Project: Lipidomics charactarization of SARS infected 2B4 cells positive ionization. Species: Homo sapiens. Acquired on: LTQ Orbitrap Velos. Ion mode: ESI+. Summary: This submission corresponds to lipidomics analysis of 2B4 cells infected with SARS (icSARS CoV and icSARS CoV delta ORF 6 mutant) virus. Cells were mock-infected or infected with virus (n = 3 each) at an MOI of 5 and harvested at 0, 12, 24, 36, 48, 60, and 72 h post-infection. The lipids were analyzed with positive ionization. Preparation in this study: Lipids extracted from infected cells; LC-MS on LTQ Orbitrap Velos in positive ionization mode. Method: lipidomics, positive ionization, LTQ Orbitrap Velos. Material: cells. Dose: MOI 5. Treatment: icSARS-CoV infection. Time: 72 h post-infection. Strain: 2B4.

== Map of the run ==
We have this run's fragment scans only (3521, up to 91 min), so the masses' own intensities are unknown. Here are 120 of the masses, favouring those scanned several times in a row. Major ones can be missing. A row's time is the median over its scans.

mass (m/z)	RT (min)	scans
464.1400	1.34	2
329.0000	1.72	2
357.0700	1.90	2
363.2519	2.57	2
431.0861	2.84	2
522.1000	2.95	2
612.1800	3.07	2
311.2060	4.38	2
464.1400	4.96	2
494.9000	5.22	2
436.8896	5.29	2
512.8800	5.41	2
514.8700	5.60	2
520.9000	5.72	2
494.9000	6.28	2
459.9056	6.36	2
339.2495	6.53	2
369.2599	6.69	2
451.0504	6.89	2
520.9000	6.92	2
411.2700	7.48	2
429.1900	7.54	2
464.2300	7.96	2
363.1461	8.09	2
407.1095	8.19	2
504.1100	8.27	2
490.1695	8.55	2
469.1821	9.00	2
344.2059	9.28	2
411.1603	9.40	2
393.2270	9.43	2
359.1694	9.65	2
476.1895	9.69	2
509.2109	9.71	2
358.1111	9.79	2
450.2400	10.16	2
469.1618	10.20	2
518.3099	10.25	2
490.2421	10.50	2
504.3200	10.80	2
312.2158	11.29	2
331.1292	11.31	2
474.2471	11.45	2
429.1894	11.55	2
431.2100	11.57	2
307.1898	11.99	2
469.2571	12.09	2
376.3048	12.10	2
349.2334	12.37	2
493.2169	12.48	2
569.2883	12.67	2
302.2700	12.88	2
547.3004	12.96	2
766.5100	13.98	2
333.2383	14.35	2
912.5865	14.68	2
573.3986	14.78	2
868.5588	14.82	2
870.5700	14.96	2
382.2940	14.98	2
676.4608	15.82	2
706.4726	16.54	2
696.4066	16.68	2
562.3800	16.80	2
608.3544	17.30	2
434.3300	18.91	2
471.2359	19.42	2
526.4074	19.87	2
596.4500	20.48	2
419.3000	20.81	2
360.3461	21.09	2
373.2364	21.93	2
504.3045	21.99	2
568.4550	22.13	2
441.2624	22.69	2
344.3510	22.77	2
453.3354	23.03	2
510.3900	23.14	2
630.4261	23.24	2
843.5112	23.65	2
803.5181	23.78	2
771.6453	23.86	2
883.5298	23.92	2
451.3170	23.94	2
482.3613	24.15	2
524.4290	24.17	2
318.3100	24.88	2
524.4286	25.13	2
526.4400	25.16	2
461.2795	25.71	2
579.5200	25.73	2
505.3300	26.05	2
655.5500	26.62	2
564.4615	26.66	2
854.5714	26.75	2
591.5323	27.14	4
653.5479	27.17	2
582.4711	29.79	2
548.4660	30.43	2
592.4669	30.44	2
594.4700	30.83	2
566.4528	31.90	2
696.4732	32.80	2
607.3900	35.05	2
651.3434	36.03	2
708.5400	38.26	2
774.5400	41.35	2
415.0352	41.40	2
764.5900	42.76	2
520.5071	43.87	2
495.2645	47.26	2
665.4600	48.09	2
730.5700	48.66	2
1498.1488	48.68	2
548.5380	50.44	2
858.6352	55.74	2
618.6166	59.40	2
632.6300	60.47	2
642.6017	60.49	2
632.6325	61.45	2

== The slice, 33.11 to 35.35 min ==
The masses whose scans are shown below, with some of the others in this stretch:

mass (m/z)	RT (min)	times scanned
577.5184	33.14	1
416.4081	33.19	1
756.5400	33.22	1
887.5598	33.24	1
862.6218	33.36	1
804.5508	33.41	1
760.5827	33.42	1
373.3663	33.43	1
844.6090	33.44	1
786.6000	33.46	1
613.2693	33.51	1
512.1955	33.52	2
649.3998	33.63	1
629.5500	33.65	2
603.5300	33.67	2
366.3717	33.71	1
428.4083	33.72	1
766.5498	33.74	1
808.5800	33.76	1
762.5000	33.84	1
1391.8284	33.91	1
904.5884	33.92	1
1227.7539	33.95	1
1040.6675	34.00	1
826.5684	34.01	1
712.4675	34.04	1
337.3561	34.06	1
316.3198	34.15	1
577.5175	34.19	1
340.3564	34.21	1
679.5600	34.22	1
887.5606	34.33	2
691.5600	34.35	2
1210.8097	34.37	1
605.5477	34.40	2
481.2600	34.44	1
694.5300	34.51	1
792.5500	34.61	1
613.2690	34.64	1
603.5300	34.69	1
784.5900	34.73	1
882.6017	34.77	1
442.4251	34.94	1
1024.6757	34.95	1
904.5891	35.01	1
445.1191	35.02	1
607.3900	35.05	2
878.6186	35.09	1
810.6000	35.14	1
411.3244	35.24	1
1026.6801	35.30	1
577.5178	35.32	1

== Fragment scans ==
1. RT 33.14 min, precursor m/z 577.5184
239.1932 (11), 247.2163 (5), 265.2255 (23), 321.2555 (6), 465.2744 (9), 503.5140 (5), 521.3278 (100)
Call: Tentative composition C37H69O4+. This scan alone may not settle the call. Some main peaks are unassigned, so the spectrum may be mixed.

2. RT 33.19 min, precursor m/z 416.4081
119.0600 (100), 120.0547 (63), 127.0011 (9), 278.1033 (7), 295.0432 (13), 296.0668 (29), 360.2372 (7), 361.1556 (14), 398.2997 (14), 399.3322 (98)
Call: Fragments with one fitting formula: 120.0547 C6H6N3+, 119.0600 C7H7N2+.

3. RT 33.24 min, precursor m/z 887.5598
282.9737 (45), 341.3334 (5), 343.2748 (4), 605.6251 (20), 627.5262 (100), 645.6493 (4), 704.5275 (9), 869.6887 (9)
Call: Tentative composition C47H84O13P+.
Peak formulas, by exact mass:
  m/z 605.6251 C41H81O2+

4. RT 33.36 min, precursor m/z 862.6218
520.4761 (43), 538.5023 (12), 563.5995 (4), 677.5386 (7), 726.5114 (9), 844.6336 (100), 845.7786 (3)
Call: Tentative composition C46H88NO13+. This scan alone may not settle the call. Some main peaks are unassigned, so the spectrum may be mixed.

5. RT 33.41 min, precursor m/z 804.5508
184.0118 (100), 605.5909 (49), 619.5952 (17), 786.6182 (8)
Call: Tentatively the lipid PC 38:7 (C46H78NO8P, [M+H]+). This scan alone may not settle the call.
Peak formulas, by exact mass:
  m/z 605.5909 C43H75N+•

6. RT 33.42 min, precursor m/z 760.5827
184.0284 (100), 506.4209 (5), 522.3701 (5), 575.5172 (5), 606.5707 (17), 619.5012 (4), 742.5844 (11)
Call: Tentatively the lipid PA 39:2 (C42H79O8P, [M+NH4]+). This scan alone may not settle the call.
Peak formulas, by exact mass:
  m/z 184.0284 C8H9O3P+•
  m/z 506.4209 C31H56NO4+

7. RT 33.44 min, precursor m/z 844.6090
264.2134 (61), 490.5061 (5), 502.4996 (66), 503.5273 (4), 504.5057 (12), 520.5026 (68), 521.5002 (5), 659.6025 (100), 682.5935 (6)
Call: Probably Hex2Cer 34:1;O2, C46H87NO13, as [M+H-H2O]+. This scan alone may not settle the call.
Peak formulas, by exact mass:
  m/z 502.4996 C34H64NO+
  m/z 682.5935 C41H80NO6+

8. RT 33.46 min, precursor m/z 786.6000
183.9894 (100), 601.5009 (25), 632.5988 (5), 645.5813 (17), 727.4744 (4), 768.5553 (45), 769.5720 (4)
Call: Tentative composition C44H85NO8P+.

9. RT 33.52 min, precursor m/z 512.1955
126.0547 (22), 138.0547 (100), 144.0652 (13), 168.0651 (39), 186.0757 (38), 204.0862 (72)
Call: Tentatively globo-H, CC(=O)NC1C(O)OC(CO)C(O)C1OC1OC(CO)C(O)C(O)C1OC1OC(C)C(O)C(O)C1O or a related isomer (C20H35NO15, [M+H-H2O]+).
Candidates for C20H35NO15 [M+H-H2O]+, with the chance of each:
  27% globo-H, CC(=O)NC1C(O)OC(CO)C(O)C1OC1OC(CO)C(O)C(O)C1OC1OC(C)C(O)C(O)C1O
  8% Glycan Le-X Trisaccharide, CC(=O)NC1C(O)OC(CO)C(OC2OC(CO)C(O)C(O)C2O)C1OC1OC(C)C(O)C(O)C1O
  6% Glycan Le-A Trisaccharide, CC(=O)NC1C(O)OC(CO)C(OC2OC(C)C(O)C(O)C2O)C1OC1OC(CO)C(O)C(O)C1O
  59% something else
Peak formulas, by exact mass:
  m/z 126.0547 C6H8NO2+
  m/z 138.0547 C7H8NO2+
  m/z 144.0652 C6H10NO3+
  m/z 168.0651 C8H10NO3+
  m/z 186.0757 C8H12NO4+
  m/z 204.0862 C8H14NO5+

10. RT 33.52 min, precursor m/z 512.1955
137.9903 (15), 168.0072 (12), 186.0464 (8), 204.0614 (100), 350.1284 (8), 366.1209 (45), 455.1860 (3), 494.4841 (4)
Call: Tentatively globo-H, CC(=O)NC1C(O)OC(CO)C(O)C1OC1OC(CO)C(O)C(O)C1OC1OC(C)C(O)C(O)C1O or a related isomer (C20H35NO15, [M+H-H2O]+). This scan alone may not settle the call.
Candidates for C20H35NO15 [M+H-H2O]+, with the chance of each:
  28% globo-H, CC(=O)NC1C(O)OC(CO)C(O)C1OC1OC(CO)C(O)C(O)C1OC1OC(C)C(O)C(O)C1O
  7% Glycan Le-X Trisaccharide, CC(=O)NC1C(O)OC(CO)C(OC2OC(CO)C(O)C(O)C2O)C1OC1OC(C)C(O)C(O)C1O
  5% Glycan Le-A Trisaccharide, CC(=O)NC1C(O)OC(CO)C(OC2OC(C)C(O)C(O)C2O)C1OC1OC(CO)C(O)C(O)C1O
  60% something else
Peak formulas, by exact mass:
  m/z 350.1284 C10H24NO12+

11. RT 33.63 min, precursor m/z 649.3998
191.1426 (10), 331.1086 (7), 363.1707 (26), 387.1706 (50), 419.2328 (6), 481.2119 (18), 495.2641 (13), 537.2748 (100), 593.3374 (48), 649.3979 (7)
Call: Candidate ion formulas, none certain: C40H58O5P+ 0.35. Precursor loses C4H8 to 593.3374.

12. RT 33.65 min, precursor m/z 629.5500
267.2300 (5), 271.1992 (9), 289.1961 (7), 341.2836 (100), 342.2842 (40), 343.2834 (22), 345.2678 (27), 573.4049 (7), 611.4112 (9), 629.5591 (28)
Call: Tentative composition C41H73O4+.
Peak formulas, by exact mass:
  m/z 267.2300 C17H31O2+
  m/z 289.1961 C22H25+
  m/z 341.2836 C24H37O+
  m/z 343.2834 C20H39O4+

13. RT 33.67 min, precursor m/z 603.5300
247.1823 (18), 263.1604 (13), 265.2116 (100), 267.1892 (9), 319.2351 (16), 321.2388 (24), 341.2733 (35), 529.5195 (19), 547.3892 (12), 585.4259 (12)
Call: The ion is C39H71O4+. This scan alone may not settle the call. Some main peaks are unassigned, so the spectrum may be mixed.

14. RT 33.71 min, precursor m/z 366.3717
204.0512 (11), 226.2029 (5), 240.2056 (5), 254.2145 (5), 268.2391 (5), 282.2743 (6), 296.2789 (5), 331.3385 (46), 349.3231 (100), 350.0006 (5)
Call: The ion is C24H48NO+. This scan alone may not settle the call. Some main peaks are unassigned, so the spectrum may be mixed.

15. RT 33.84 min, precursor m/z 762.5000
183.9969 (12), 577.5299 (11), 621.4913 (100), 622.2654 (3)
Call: Tentative composition C41H74NNaO8P+.

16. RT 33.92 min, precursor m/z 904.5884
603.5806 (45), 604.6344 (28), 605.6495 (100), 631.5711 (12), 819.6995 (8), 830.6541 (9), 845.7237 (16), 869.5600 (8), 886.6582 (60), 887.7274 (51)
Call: Tentative composition C45H88NNaO13P+. This ion alone may not settle the call.

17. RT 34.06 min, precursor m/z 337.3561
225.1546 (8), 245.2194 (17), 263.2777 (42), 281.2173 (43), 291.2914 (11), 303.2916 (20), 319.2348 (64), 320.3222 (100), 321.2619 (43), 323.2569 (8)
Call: Tentative composition C22H45N2+. This scan alone may not settle the call. Some main peaks are unassigned, so the spectrum may be mixed.

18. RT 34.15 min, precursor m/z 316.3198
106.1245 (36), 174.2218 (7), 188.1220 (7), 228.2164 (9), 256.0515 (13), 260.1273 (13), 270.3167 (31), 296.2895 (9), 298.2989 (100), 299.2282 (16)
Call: Tentative composition C19H42NO2+.

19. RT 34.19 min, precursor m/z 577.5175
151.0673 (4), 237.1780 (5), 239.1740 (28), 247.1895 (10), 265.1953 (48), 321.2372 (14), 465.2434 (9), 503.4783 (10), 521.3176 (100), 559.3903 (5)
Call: The ion is C37H69O4+. This scan alone may not settle the call.

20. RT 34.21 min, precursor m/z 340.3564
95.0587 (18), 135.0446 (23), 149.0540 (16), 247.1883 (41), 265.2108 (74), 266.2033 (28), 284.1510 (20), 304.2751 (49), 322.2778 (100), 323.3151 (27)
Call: Unknown.

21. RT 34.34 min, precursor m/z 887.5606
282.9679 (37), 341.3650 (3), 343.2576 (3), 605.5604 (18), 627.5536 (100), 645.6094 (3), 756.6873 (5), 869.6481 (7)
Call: Probably PI 38:4, C47H83O13P, as [M+H]+. This scan alone may not settle the call.
Peak formulas, by exact mass:
  m/z 605.5604 C36H78O4P+
  m/z 627.5536 C38H75O6+

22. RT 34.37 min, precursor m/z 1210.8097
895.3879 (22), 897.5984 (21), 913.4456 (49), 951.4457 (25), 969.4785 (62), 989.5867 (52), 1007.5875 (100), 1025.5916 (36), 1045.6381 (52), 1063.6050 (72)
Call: Tentative composition C61H109N11NaO12+. Some main peaks are unassigned, so the spectrum may be mixed.

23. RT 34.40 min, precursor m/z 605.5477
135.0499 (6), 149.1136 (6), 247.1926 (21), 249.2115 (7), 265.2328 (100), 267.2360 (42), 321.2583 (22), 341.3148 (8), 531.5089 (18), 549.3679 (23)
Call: The ion is C39H73O4+. This scan alone may not settle the call.

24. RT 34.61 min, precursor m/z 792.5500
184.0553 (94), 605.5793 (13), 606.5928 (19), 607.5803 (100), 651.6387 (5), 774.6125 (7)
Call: Tentative composition C45H79NO8P+.

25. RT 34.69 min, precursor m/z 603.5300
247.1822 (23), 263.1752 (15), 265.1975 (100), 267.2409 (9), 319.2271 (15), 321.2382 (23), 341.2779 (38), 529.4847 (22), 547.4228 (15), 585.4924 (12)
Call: Tentative composition C39H71O4+. This scan alone may not settle the call.

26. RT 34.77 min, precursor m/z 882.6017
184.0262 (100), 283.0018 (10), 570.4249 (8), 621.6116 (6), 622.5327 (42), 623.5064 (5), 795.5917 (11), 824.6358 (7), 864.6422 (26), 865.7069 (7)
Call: Tentative composition C52H85NO8P+. This scan alone may not settle the call. Some main peaks are unassigned, so the spectrum may be mixed.

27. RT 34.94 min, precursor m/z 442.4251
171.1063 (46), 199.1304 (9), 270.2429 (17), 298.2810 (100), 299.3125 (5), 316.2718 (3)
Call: Tentative composition C27H56NO3+. This scan alone may not settle the call. Some main peaks are unassigned, so the spectrum may be mixed.

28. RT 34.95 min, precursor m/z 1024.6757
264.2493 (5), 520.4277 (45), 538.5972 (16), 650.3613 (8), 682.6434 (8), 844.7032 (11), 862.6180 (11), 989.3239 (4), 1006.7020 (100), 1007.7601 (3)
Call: Tentative composition C52H98NO18+. This scan alone may not settle the call. Some main peaks are unassigned, so the spectrum may be mixed.

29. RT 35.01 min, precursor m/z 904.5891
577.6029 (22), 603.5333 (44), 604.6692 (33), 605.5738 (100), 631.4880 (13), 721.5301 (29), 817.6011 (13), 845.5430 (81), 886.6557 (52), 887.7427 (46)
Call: Tentative composition C47H87NO13P+. This scan alone may not settle the call.
Peak formulas, by exact mass:
  m/z 603.5333 C39H71O4+
  m/z 721.5301 C46H74O4P+
  m/z 845.5430 C44H80NO12P+•

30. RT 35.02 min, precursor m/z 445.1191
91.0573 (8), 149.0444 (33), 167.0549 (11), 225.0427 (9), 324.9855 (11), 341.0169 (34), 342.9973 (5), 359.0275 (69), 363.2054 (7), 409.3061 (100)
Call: Reads as siloxane background ion.

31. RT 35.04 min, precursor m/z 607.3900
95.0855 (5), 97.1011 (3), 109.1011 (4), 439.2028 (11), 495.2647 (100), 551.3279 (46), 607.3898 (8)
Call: Ion C38H56O4P+, likely [M+H]+ of C38H55O4P; structure open.
Candidates for C38H55O4P [M+H]+, with the chance of each:
  15% CC(C)(C)c1ccc(OP(=O)(Oc2ccc(C(C)(C)C)cc2C(C)(C)C)Oc2ccc(C(C)(C)C)cc2C(C)(C)C)cc1 (in silico)
  6% (2-tert-butylphenyl) bis(2,4-ditert-butylphenyl) phosphate, CC(C)(C)c1ccc(OP(=O)(Oc2ccccc2C(C)(C)C)Oc2ccc(C(C)(C)C)cc2C(C)(C)C)c(C(C)(C)C)c1
  79% something else
Peak formulas, by exact mass:
  m/z 95.0855 C7H11+
  m/z 439.2028 C26H32O4P+
  m/z 495.2647 C30H40O4P+
  m/z 551.3279 C34H48O4P+ (C4H8 lost)
  m/z 607.3898 precursor

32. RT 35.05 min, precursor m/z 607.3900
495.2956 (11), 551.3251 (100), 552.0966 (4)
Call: Ion C38H56O4P+, likely [M+H]+ of C38H55O4P; structure open. This scan alone may not settle the call.
Candidates for C38H55O4P [M+H]+, with the chance of each:
  11% CC(C)(C)c1ccc(OP(=O)(Oc2ccc(C(C)(C)C)cc2C(C)(C)C)Oc2ccc(C(C)(C)C)cc2C(C)(C)C)cc1 (in silico)
  5% (2-tert-butylphenyl) bis(2,4-ditert-butylphenyl) phosphate, CC(C)(C)c1ccc(OP(=O)(Oc2ccccc2C(C)(C)C)Oc2ccc(C(C)(C)C)cc2C(C)(C)C)c(C(C)(C)C)c1
  84% something else
Peak formulas, by exact mass:
  m/z 551.3251 C34H48O4P+ (C4H8 lost)

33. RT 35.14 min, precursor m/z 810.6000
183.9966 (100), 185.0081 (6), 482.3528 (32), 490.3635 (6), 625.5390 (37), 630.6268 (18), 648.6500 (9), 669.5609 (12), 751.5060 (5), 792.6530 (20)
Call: Tentative composition C46H85NO8P+. This scan alone may not settle the call. Some main peaks are unassigned, so the spectrum may be mixed.

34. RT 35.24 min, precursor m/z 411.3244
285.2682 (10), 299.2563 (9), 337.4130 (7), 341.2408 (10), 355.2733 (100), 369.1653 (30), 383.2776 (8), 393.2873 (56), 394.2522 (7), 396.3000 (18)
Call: Tentative composition C28H43O2+. This scan alone may not settle the call.

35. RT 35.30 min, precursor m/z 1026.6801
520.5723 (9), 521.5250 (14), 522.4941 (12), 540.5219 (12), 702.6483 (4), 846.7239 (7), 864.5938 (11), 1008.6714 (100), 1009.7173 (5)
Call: Tentative composition C52H98NO18+. What was isolated is the M+2 isotope of that ion.

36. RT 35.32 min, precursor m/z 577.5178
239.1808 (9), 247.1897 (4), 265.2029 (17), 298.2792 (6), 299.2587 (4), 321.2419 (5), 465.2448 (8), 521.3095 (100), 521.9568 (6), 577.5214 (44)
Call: Tentative composition C37H69O4+. This scan alone may not settle the call. Some main peaks are unassigned, so the spectrum may be mixed.

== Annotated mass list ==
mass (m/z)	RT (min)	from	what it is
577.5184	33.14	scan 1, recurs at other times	tentatively C37H69O4+ (the spectrum may be mixed) (perhaps background, or a peak's tail)
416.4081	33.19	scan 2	unknown
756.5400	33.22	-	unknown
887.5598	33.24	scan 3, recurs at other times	tentatively C47H84O13P+ (perhaps background, or a peak's tail)
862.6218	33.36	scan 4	tentatively C46H88NO13+ (the spectrum may be mixed)
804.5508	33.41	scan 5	tentatively PC 38:7, C46H78NO8P [M+H]+
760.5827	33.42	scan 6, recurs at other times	tentatively PA 39:2, C42H79O8P [M+NH4]+ (perhaps background, or a peak's tail)
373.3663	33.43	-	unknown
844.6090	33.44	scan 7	likely Hex2Cer 34:1;O2, C46H87NO13 [M+H-H2O]+
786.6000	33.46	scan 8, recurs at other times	tentatively C44H85NO8P+ (perhaps background, or a peak's tail)
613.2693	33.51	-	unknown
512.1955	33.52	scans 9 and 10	tentatively globo-H or an isomer, C20H35NO15 [M+H-H2O]+
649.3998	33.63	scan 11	unknown
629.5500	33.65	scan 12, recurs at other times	tentatively C41H73O4+ (perhaps background, or a peak's tail)
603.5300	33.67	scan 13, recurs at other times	probably C39H71O4+ (the spectrum may be mixed) (perhaps background, or a peak's tail)
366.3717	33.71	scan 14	probably C24H48NO+ (the spectrum may be mixed)
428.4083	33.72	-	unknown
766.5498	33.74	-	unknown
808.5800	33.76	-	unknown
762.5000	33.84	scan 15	tentatively C41H74NNaO8P+
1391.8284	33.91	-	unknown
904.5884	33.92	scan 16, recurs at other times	tentatively C45H88NNaO13P+ (perhaps background, or a peak's tail)
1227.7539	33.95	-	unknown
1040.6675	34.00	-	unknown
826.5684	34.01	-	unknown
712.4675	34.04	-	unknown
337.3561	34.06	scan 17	tentatively C22H45N2+ (the spectrum may be mixed)
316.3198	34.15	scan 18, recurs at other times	tentatively C19H42NO2+ (perhaps background, or a peak's tail)
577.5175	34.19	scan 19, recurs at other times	probably C37H69O4+ (perhaps background, or a peak's tail)
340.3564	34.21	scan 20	unknown
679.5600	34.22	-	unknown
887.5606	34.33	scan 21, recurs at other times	likely PI 38:4, C47H83O13P [M+H]+ (perhaps background, or a peak's tail)
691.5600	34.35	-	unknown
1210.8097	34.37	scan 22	tentatively C61H109N11NaO12+ (the spectrum may be mixed)
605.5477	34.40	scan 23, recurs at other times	probably C39H73O4+ (perhaps background, or a peak's tail)
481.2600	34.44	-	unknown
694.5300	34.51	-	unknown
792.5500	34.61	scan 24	tentatively C45H79NO8P+
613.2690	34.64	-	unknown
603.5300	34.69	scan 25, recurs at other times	tentatively C39H71O4+ (perhaps background, or a peak's tail)
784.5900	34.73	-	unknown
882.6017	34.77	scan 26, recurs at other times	tentatively C52H85NO8P+ (the spectrum may be mixed) (perhaps background, or a peak's tail)
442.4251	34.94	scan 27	tentatively C27H56NO3+ (the spectrum may be mixed)
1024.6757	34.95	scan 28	tentatively C52H98NO18+ (the spectrum may be mixed)
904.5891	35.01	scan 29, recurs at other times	tentatively C47H87NO13P+ (perhaps background, or a peak's tail)
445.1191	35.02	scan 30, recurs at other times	probably a siloxane background ion (perhaps background, or a peak's tail)
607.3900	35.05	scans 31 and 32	probably C38H55O4P [M+H]+
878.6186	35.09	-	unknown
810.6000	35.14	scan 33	tentatively C46H85NO8P+ (the spectrum may be mixed)
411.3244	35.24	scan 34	tentatively C28H43O2+
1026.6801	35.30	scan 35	perhaps an isotope peak of C52H98NO18+
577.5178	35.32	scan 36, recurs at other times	tentatively C37H69O4+ (the spectrum may be mixed) (perhaps background, or a peak's tail)